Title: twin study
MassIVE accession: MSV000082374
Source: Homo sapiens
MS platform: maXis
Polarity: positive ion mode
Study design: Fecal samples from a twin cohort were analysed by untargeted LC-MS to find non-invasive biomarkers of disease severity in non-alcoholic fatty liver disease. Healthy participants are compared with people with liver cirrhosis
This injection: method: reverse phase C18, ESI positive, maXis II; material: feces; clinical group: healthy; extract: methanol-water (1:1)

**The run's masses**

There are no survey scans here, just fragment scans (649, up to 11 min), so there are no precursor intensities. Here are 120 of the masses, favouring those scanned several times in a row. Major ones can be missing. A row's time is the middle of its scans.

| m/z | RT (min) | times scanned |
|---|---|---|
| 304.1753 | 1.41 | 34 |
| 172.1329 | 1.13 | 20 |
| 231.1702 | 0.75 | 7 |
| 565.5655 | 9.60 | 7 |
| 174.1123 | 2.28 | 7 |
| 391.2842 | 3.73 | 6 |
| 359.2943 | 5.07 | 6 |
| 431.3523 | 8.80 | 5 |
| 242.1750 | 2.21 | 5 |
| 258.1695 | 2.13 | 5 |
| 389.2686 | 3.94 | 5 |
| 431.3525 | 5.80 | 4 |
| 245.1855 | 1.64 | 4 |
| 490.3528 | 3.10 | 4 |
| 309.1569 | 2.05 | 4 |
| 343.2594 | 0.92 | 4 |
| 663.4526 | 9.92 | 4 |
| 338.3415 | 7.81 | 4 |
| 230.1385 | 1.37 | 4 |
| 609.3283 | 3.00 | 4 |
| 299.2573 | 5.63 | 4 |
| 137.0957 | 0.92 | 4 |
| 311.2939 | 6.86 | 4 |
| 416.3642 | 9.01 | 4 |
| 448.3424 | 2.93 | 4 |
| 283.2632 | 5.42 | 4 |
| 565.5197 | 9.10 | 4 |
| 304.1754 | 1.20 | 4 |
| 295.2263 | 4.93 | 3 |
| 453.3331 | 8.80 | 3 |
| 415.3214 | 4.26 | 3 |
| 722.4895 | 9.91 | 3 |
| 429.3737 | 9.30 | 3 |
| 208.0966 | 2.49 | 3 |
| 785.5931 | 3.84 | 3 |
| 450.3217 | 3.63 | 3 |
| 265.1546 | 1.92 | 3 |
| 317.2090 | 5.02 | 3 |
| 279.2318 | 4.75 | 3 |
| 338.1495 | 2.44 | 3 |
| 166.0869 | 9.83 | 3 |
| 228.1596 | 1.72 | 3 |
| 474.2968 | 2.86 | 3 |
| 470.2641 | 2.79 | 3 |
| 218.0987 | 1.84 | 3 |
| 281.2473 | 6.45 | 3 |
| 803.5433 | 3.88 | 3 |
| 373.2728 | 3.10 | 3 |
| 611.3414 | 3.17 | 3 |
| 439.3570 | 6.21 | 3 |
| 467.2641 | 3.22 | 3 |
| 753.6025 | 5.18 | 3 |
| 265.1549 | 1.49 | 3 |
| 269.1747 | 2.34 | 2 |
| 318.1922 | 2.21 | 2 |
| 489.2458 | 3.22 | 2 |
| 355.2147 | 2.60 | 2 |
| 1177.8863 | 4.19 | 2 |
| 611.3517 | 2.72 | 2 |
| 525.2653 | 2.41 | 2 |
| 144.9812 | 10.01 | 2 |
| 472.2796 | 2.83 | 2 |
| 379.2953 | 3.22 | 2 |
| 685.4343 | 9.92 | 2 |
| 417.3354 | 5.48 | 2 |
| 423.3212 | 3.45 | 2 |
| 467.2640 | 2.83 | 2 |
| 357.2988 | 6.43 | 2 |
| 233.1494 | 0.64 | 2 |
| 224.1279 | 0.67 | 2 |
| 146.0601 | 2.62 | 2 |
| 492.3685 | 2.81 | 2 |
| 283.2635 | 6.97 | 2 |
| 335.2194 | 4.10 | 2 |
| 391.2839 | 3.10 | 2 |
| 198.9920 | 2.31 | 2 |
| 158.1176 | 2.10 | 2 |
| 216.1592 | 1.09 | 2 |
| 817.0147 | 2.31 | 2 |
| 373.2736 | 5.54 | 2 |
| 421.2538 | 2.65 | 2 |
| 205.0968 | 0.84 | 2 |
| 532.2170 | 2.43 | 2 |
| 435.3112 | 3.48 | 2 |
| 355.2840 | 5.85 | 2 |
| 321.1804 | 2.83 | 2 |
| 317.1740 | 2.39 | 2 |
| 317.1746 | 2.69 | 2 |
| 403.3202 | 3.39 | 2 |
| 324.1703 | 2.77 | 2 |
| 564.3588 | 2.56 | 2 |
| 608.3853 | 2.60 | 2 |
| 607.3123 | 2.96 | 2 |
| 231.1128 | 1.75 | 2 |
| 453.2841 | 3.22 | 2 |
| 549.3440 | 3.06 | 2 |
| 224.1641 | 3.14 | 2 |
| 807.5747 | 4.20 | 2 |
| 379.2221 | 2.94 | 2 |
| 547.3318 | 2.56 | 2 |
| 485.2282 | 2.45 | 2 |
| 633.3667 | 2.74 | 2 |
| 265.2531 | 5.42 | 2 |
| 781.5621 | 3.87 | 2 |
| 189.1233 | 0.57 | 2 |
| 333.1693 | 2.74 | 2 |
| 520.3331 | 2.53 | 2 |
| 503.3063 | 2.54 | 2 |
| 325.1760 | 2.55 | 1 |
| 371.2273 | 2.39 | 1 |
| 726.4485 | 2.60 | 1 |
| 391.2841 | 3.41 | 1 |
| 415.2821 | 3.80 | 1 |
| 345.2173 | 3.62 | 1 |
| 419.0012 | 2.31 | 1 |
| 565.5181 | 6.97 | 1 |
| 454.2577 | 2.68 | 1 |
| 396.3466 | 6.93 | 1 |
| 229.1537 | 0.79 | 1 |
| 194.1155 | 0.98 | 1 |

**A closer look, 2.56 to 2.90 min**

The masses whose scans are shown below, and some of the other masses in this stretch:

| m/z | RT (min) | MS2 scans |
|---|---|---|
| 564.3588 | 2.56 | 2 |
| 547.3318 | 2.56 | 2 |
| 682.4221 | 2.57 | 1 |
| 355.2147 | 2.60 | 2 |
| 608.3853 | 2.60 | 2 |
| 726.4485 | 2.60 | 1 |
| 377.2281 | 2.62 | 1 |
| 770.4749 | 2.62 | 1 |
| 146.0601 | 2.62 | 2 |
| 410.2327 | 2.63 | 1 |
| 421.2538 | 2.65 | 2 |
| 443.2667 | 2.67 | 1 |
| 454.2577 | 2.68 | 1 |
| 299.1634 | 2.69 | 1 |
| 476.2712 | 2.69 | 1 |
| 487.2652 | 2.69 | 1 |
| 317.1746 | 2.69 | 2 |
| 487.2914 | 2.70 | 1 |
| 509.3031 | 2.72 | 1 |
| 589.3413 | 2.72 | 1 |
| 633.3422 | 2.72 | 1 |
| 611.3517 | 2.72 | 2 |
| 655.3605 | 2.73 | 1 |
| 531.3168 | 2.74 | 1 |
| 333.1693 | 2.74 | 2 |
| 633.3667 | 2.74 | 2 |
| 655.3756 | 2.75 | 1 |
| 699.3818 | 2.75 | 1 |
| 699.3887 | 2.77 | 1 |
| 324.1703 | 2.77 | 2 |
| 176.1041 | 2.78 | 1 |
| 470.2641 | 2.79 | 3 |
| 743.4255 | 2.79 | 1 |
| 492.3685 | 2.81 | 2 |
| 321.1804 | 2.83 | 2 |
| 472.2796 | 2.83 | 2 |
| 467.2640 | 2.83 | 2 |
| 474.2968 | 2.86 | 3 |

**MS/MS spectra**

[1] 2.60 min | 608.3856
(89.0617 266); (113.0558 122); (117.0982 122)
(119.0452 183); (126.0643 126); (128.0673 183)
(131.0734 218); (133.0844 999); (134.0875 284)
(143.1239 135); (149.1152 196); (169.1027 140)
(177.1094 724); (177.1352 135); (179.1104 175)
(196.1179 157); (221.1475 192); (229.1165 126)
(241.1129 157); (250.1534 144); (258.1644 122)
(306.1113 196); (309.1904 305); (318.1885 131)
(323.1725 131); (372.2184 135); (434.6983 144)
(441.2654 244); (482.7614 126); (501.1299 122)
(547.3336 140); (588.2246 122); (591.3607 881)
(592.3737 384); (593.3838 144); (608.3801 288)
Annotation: Best ion formula, uncertain: C26H58NO14+. Some main peaks are unassigned, so the spectrum may be mixed.

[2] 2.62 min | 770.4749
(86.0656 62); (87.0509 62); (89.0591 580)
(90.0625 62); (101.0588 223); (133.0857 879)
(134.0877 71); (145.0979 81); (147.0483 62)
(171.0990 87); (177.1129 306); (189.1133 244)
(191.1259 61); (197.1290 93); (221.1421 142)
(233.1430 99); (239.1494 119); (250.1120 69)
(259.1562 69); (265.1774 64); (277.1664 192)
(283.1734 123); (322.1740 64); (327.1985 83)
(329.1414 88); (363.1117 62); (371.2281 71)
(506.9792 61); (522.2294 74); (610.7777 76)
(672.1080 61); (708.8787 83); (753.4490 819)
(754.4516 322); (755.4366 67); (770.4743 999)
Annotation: Best ion formula, uncertain: C33H72NO18+.
Assigned peaks: 89.0591: C4H9O2+; 101.0588: C5H9O2+; 133.0857: C6H13O3+; 189.1133: C12H15NO+•; 239.1494: C10H23O6+; 277.1664: C16H23NO3+•; 283.1734: C12H27O7+; 329.1414: C22H19NO2+•; 363.1117: C11H23O13+; 371.2281: C16H35O9+; 753.4490: C33H69O18+; 770.4743: C33H72NO18+ (precursor)

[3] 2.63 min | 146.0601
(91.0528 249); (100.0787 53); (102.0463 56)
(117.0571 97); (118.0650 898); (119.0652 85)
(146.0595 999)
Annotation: Ion formula C9H8NO+; adduct and structure open.
Assigned peaks: 117.0571: C8H7N+•; 118.0650: C8H8N+; 146.0595: C9H8NO+ (precursor)

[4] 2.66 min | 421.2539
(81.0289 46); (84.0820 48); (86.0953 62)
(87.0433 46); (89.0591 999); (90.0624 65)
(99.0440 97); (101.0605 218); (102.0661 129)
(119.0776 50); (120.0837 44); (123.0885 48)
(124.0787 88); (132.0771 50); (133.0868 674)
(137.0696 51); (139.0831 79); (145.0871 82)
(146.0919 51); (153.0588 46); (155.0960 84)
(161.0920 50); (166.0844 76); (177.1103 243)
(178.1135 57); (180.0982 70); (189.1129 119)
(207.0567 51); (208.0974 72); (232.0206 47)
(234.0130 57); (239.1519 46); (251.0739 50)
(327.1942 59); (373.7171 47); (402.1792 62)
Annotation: Low-mass fragments fit 146.0919 C5H12N3O2+, 99.0440 C5H7O2+, 89.0591 C4H9O2+. Possible markers: 89.0591 (polyethylene glycol unit).

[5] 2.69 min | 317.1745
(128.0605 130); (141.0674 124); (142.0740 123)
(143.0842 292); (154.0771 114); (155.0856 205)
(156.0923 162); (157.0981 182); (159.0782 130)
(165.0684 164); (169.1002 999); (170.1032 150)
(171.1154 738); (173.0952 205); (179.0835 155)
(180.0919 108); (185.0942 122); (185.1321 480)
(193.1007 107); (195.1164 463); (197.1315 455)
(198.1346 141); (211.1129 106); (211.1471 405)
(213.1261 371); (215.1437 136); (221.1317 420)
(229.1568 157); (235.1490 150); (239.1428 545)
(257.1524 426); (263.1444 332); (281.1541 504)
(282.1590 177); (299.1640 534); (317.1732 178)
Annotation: Ion formula C19H25O4+; adduct and structure open.
Assigned peaks: 154.0771: C12H10+•; 155.0856: C12H11+; 156.0923: C12H12+•; 169.1002: C13H13+; 173.0952: C12H13O+; 185.1321: C14H17+; 195.1164: C15H15+; 197.1315: C15H17+; 211.1471: C16H19+; 213.1261: C15H17O+; 215.1437: C15H19O+; 221.1317: C17H17+; 235.1490: C18H19+; 239.1428: C17H19O+; 257.1524: C17H21O2+; 281.1541: C19H21O2+; 299.1640: C19H23O3+; 317.1732: C19H25O4+ (precursor)

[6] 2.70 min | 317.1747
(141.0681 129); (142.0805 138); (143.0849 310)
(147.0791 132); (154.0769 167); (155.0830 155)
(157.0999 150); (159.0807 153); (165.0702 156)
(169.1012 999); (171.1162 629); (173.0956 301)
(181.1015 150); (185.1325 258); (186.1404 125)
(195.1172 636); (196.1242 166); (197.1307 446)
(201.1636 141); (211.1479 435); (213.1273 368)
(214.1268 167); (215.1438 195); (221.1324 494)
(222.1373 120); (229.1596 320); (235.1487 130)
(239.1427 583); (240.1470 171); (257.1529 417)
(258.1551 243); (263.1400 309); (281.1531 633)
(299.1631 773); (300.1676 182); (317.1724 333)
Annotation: Ion formula C19H25O4+; adduct and structure open.
Assigned peaks: 143.0849: C11H11+; 147.0791: C10H11O+; 154.0769: C12H10+•; 157.0999: C12H13+; 159.0807: C11H11O+; 165.0702: C13H9+; 169.1012: C13H13+; 171.1162: C13H15+; 173.0956: C12H13O+; 181.1015: C14H13+; 185.1325: C14H17+; 186.1404: C14H18+•; 195.1172: C15H15+; 196.1242: C15H16+•; 201.1636: C15H21+; 211.1479: C16H19+; 213.1273: C15H17O+; 215.1438: C15H19O+; 221.1324: C17H17+; 229.1596: C16H21O+; 235.1487: C18H19+; 239.1427: C17H19O+; 257.1529: C17H21O2+; 281.1531: C19H21O2+; 299.1631: C19H23O3+; 317.1724: C19H25O4+ (precursor)

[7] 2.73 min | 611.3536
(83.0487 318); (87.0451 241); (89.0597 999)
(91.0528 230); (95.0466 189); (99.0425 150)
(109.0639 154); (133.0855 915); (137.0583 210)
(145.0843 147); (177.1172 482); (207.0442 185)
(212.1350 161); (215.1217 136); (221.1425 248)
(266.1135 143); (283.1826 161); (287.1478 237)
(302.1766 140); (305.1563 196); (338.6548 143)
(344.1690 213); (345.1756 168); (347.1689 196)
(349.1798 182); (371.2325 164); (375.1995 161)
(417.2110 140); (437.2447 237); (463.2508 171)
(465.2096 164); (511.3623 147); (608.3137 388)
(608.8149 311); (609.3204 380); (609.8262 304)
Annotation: Best ion formula, uncertain: C34H52NaO8+. A better scan would help confirm this.

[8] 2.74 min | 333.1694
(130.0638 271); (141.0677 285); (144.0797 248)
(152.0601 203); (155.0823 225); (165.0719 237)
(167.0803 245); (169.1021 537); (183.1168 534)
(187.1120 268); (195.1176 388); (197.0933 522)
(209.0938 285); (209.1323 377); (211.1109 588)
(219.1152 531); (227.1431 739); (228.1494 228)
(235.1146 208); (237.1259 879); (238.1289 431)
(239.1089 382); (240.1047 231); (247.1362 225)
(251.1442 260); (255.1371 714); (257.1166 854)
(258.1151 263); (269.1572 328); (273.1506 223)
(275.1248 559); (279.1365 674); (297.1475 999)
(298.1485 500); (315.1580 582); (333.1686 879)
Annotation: Ion formula C19H25O5+; adduct and structure open.
Assigned peaks: 183.1168: C14H15+; 187.1120: C13H15O+; 209.1323: C16H17+; 211.1109: C15H15O+; 219.1152: C17H15+; 227.1431: C16H19O+; 237.1259: C17H17O+; 255.1371: C17H19O2+; 257.1166: C16H17O3+; 279.1365: C19H19O2+; 297.1475: C19H21O3+; 315.1580: C19H23O4+; 333.1686: C19H25O5+ (precursor)

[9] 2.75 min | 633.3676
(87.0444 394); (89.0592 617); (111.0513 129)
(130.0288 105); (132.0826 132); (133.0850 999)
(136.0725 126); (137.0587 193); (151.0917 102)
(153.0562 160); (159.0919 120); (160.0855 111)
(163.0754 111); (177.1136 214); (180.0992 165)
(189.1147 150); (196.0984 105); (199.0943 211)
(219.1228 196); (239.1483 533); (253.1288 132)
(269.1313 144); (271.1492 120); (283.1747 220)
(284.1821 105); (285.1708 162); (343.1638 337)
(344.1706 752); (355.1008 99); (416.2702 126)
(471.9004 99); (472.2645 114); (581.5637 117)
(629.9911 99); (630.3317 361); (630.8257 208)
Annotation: Low-mass fragments fit 89.0592 C4H9O2+, 87.0444 C4H7O2+. Possible markers: 89.0592 (polyethylene glycol unit).

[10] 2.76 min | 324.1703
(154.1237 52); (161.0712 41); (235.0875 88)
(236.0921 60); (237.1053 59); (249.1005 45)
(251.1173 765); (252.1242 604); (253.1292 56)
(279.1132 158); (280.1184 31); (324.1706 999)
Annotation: Tentatively COc1ccc(-c2nc3ccc(C)cn3c2CC(=O)N(C)C)cc1 or a related isomer (C19H21N3O2, [M+H]+).
Possible structures for C19H21N3O2 [M+H]+ (probability): COc1ccc(-c2nc3ccc(C)cn3c2CC(=O)N(C)C)cc1 13%; Cc1ccc(-c2[nH]c3cc(=O)c(C)cn3c2CC(=O)N(C)C)cc1 6%; Cc1ccc(-c2nc3c(O)cc(C)cn3c2CC(=O)N(C)C)cc1 5%; other 76%
Assigned peaks: 161.0712: C9H9N2O+; 249.1005: C16H13N2O+; 251.1173: C16H15N2O+; 252.1242: C16H16N2O+•; 279.1132: C17H15N2O2+; 324.1706: C19H22N3O2+ (precursor)

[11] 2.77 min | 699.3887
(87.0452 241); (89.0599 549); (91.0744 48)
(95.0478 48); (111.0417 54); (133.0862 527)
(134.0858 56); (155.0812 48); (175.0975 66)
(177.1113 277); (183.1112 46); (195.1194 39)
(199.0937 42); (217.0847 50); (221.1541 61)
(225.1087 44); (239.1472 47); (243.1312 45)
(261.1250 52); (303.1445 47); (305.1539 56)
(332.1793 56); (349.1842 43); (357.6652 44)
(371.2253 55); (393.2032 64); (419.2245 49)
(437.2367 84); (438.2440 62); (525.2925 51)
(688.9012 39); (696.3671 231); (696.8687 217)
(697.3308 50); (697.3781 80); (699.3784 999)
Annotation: Low-mass fragments fit 133.0862 C6H13O3+, 91.0744 C4H11O2+, 89.0599 C4H9O2+. Possible markers: 133.0862 (polyethylene glycol unit), 89.0599 (polyethylene glycol unit).

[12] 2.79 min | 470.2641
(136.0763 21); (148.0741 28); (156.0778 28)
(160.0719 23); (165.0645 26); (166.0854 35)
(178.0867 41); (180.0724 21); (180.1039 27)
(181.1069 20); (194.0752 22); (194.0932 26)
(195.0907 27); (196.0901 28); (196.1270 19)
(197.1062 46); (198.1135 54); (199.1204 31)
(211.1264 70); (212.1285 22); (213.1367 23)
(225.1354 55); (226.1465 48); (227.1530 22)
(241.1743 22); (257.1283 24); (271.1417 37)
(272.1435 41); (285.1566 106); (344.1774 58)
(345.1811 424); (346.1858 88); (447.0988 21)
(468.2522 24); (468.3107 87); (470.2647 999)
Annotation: Best ion formula, uncertain: C26H36N3O5+.
Assigned peaks: 136.0763: C8H10NO+; 160.0719: C5H10N3O3+; 165.0645: C8H9N2O2+; 166.0854: C9H12NO2+; 178.0867: C10H12NO2+; 181.1069: C7H17O5+; 195.0907: C13H11N2+; 197.1062: C13H13N2+; 225.1354: C12H19NO3+•; 226.1465: C15H18N2+•; 227.1530: C15H19N2+; 257.1283: C15H17N2O2+; 285.1566: C14H23NO5+•; 344.1774: C24H24O2+•; 345.1811: C19H25N2O4+; 470.2647: C26H36N3O5+ (precursor)

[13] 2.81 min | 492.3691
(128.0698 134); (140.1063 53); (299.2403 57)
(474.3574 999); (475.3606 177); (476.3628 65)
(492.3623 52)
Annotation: Likely formula C29H49NO5 ([M+H]+, ion C29H50NO5+).
Assigned peaks: 128.0698: C6H10NO2+; 140.1063: C8H14NO+; 474.3574: C29H48NO4+; 492.3623: C29H50NO5+ (precursor)

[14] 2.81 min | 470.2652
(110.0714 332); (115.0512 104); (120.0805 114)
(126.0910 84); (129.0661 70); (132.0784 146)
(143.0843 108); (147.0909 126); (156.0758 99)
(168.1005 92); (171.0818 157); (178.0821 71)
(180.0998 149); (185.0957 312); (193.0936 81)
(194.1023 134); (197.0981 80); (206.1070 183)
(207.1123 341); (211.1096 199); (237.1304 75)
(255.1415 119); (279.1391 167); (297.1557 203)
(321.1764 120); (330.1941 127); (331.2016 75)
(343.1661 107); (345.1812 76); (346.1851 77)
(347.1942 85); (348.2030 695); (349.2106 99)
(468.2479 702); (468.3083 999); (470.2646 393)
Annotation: Low-mass fragments fit 156.0758 C6H10N3O2+, 147.0909 C9H11N2+, 143.0843 C11H11+, 120.0805 C8H10N+.

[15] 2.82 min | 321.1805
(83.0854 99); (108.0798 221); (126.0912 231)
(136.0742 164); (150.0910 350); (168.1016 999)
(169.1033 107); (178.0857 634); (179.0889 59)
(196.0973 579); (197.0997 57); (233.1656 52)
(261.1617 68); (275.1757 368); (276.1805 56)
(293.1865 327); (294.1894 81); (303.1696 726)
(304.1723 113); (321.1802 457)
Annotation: Likely formula C17H24N2O4 ([M+H]+, ion C17H25N2O4+).
Assigned peaks: 83.0854: C6H11+; 108.0798: C7H10N+; 126.0912: C7H12NO+; 150.0910: C9H12NO+; 168.1016: C9H14NO2+; 178.0857: C10H12NO2+; 196.0973: C10H14NO3+; 233.1656: C14H21N2O+; 275.1757: C16H23N2O2+; 293.1865: C16H25N2O3+; 303.1696: C17H23N2O3+; 321.1802: C17H25N2O4+ (precursor)

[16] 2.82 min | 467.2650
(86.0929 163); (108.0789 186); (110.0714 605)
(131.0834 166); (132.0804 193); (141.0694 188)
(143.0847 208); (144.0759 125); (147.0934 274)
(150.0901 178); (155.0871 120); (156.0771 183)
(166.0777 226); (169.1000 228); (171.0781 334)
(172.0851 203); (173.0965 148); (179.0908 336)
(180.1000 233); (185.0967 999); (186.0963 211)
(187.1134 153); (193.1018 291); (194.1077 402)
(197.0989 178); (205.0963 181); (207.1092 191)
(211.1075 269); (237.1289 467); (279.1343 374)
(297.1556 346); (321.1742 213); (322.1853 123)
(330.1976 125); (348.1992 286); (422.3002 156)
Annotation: Low-mass fragments fit 169.1000 C13H13+, 144.0759 C5H10N3O2+, 143.0847 C11H11+, 141.0694 C11H9+, 132.0804 C9H10N+.

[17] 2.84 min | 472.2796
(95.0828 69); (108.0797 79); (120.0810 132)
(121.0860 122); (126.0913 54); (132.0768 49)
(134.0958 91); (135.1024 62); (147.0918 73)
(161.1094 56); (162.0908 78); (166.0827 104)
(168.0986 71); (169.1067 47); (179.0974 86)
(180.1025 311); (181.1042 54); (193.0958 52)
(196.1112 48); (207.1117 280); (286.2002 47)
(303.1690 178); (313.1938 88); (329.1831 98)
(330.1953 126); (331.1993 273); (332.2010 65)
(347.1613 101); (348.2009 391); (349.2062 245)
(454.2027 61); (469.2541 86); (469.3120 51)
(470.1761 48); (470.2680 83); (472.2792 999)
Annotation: Low-mass fragments fit 134.0958 C9H12N+, 126.0913 C7H12NO+, 121.0860 C5H13O3+, 120.0810 C8H10N+, 108.0797 C7H10N+. Possible markers: 120.0810 (phenylalanine immonium).

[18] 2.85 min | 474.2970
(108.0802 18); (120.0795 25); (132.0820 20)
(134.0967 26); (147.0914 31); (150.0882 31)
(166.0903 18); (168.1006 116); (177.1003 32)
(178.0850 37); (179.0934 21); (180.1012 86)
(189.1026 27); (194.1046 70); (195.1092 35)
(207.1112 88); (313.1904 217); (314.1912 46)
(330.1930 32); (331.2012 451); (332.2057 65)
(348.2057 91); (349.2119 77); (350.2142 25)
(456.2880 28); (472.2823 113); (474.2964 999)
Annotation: Low-mass fragments fit 147.0914 C9H11N2+, 134.0967 C9H12N+.

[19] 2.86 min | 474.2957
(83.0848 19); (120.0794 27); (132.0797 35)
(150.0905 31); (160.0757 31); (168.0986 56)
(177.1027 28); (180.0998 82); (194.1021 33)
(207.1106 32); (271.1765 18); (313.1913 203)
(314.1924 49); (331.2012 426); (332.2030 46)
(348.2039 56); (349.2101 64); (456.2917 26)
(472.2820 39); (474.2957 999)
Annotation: Ranked ion formulas (unconfirmed): C22H46NNaO6P+, score 0.16. Low-mass fragments fit 132.0797 C9H10N+.

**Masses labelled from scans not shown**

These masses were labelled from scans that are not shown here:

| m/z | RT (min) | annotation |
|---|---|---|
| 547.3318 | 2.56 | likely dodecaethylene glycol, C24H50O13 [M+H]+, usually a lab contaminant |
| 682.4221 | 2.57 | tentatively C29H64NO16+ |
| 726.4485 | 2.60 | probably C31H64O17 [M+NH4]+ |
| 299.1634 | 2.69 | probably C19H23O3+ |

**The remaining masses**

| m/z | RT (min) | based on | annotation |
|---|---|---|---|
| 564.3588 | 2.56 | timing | probably [M+NH4]+ of the molecule that gives 547.3318 (likely dodecaethylene glycol), usually a lab contaminant |
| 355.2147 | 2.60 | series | probably a PEG-type polymer or detergent, in a series 44.026 Da apart in neutral mass |
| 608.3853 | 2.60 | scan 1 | tentatively C26H58NO14+ (the spectrum may be mixed) |
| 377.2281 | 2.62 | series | probably a PEG-type polymer or detergent, in a series 44.026 Da apart in neutral mass |
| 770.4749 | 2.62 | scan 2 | tentatively C33H72NO18+ |
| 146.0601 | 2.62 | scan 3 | C9H8NO+ |
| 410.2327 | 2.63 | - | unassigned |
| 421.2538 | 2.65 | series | probably a PEG-type polymer or detergent, in a series 44.026 Da apart in neutral mass |
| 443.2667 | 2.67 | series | probably a PEG-type polymer or detergent, in a series 44.026 Da apart in neutral mass |
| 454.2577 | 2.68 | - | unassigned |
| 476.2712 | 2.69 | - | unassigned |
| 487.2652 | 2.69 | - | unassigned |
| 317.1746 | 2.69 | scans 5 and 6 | C19H25O4+ |
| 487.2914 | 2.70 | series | probably a PEG-type polymer or detergent, in a series 44.026 Da apart in neutral mass |
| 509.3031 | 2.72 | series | probably a PEG-type polymer or detergent, in a series 44.026 Da apart in neutral mass |
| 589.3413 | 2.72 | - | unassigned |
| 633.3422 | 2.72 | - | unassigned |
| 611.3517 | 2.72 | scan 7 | tentatively C34H52NaO8+ |
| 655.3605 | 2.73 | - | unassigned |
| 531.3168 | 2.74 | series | probably a PEG-type polymer or detergent, in a series 44.026 Da apart in neutral mass |
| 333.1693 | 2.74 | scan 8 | C19H25O5+ |
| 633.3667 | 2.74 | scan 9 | unassigned |
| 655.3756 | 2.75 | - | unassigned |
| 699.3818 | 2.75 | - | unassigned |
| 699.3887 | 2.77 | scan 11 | unassigned |
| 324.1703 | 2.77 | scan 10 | tentatively COc1ccc(-c2nc3ccc(C)cn3c2CC(=O)N(C)C)cc1 or an isomer, C19H21N3O2 [M+H]+ |
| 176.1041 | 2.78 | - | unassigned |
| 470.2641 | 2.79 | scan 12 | tentatively C26H36N3O5+ |
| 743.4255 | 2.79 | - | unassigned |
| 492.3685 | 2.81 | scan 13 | probably C29H49NO5 [M+H]+ |
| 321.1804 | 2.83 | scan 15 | probably C17H24N2O4 [M+H]+ |
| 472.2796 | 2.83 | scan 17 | unassigned |
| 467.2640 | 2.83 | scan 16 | unassigned |
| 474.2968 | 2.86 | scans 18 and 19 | unassigned |

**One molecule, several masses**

- At 2.56 min, 2 masses probably come from one molecule, likely dodecaethylene glycol (C24H50O13), usually a lab contaminant: 547.3318 [M+H]+ and 564.3588 [M+NH4]+.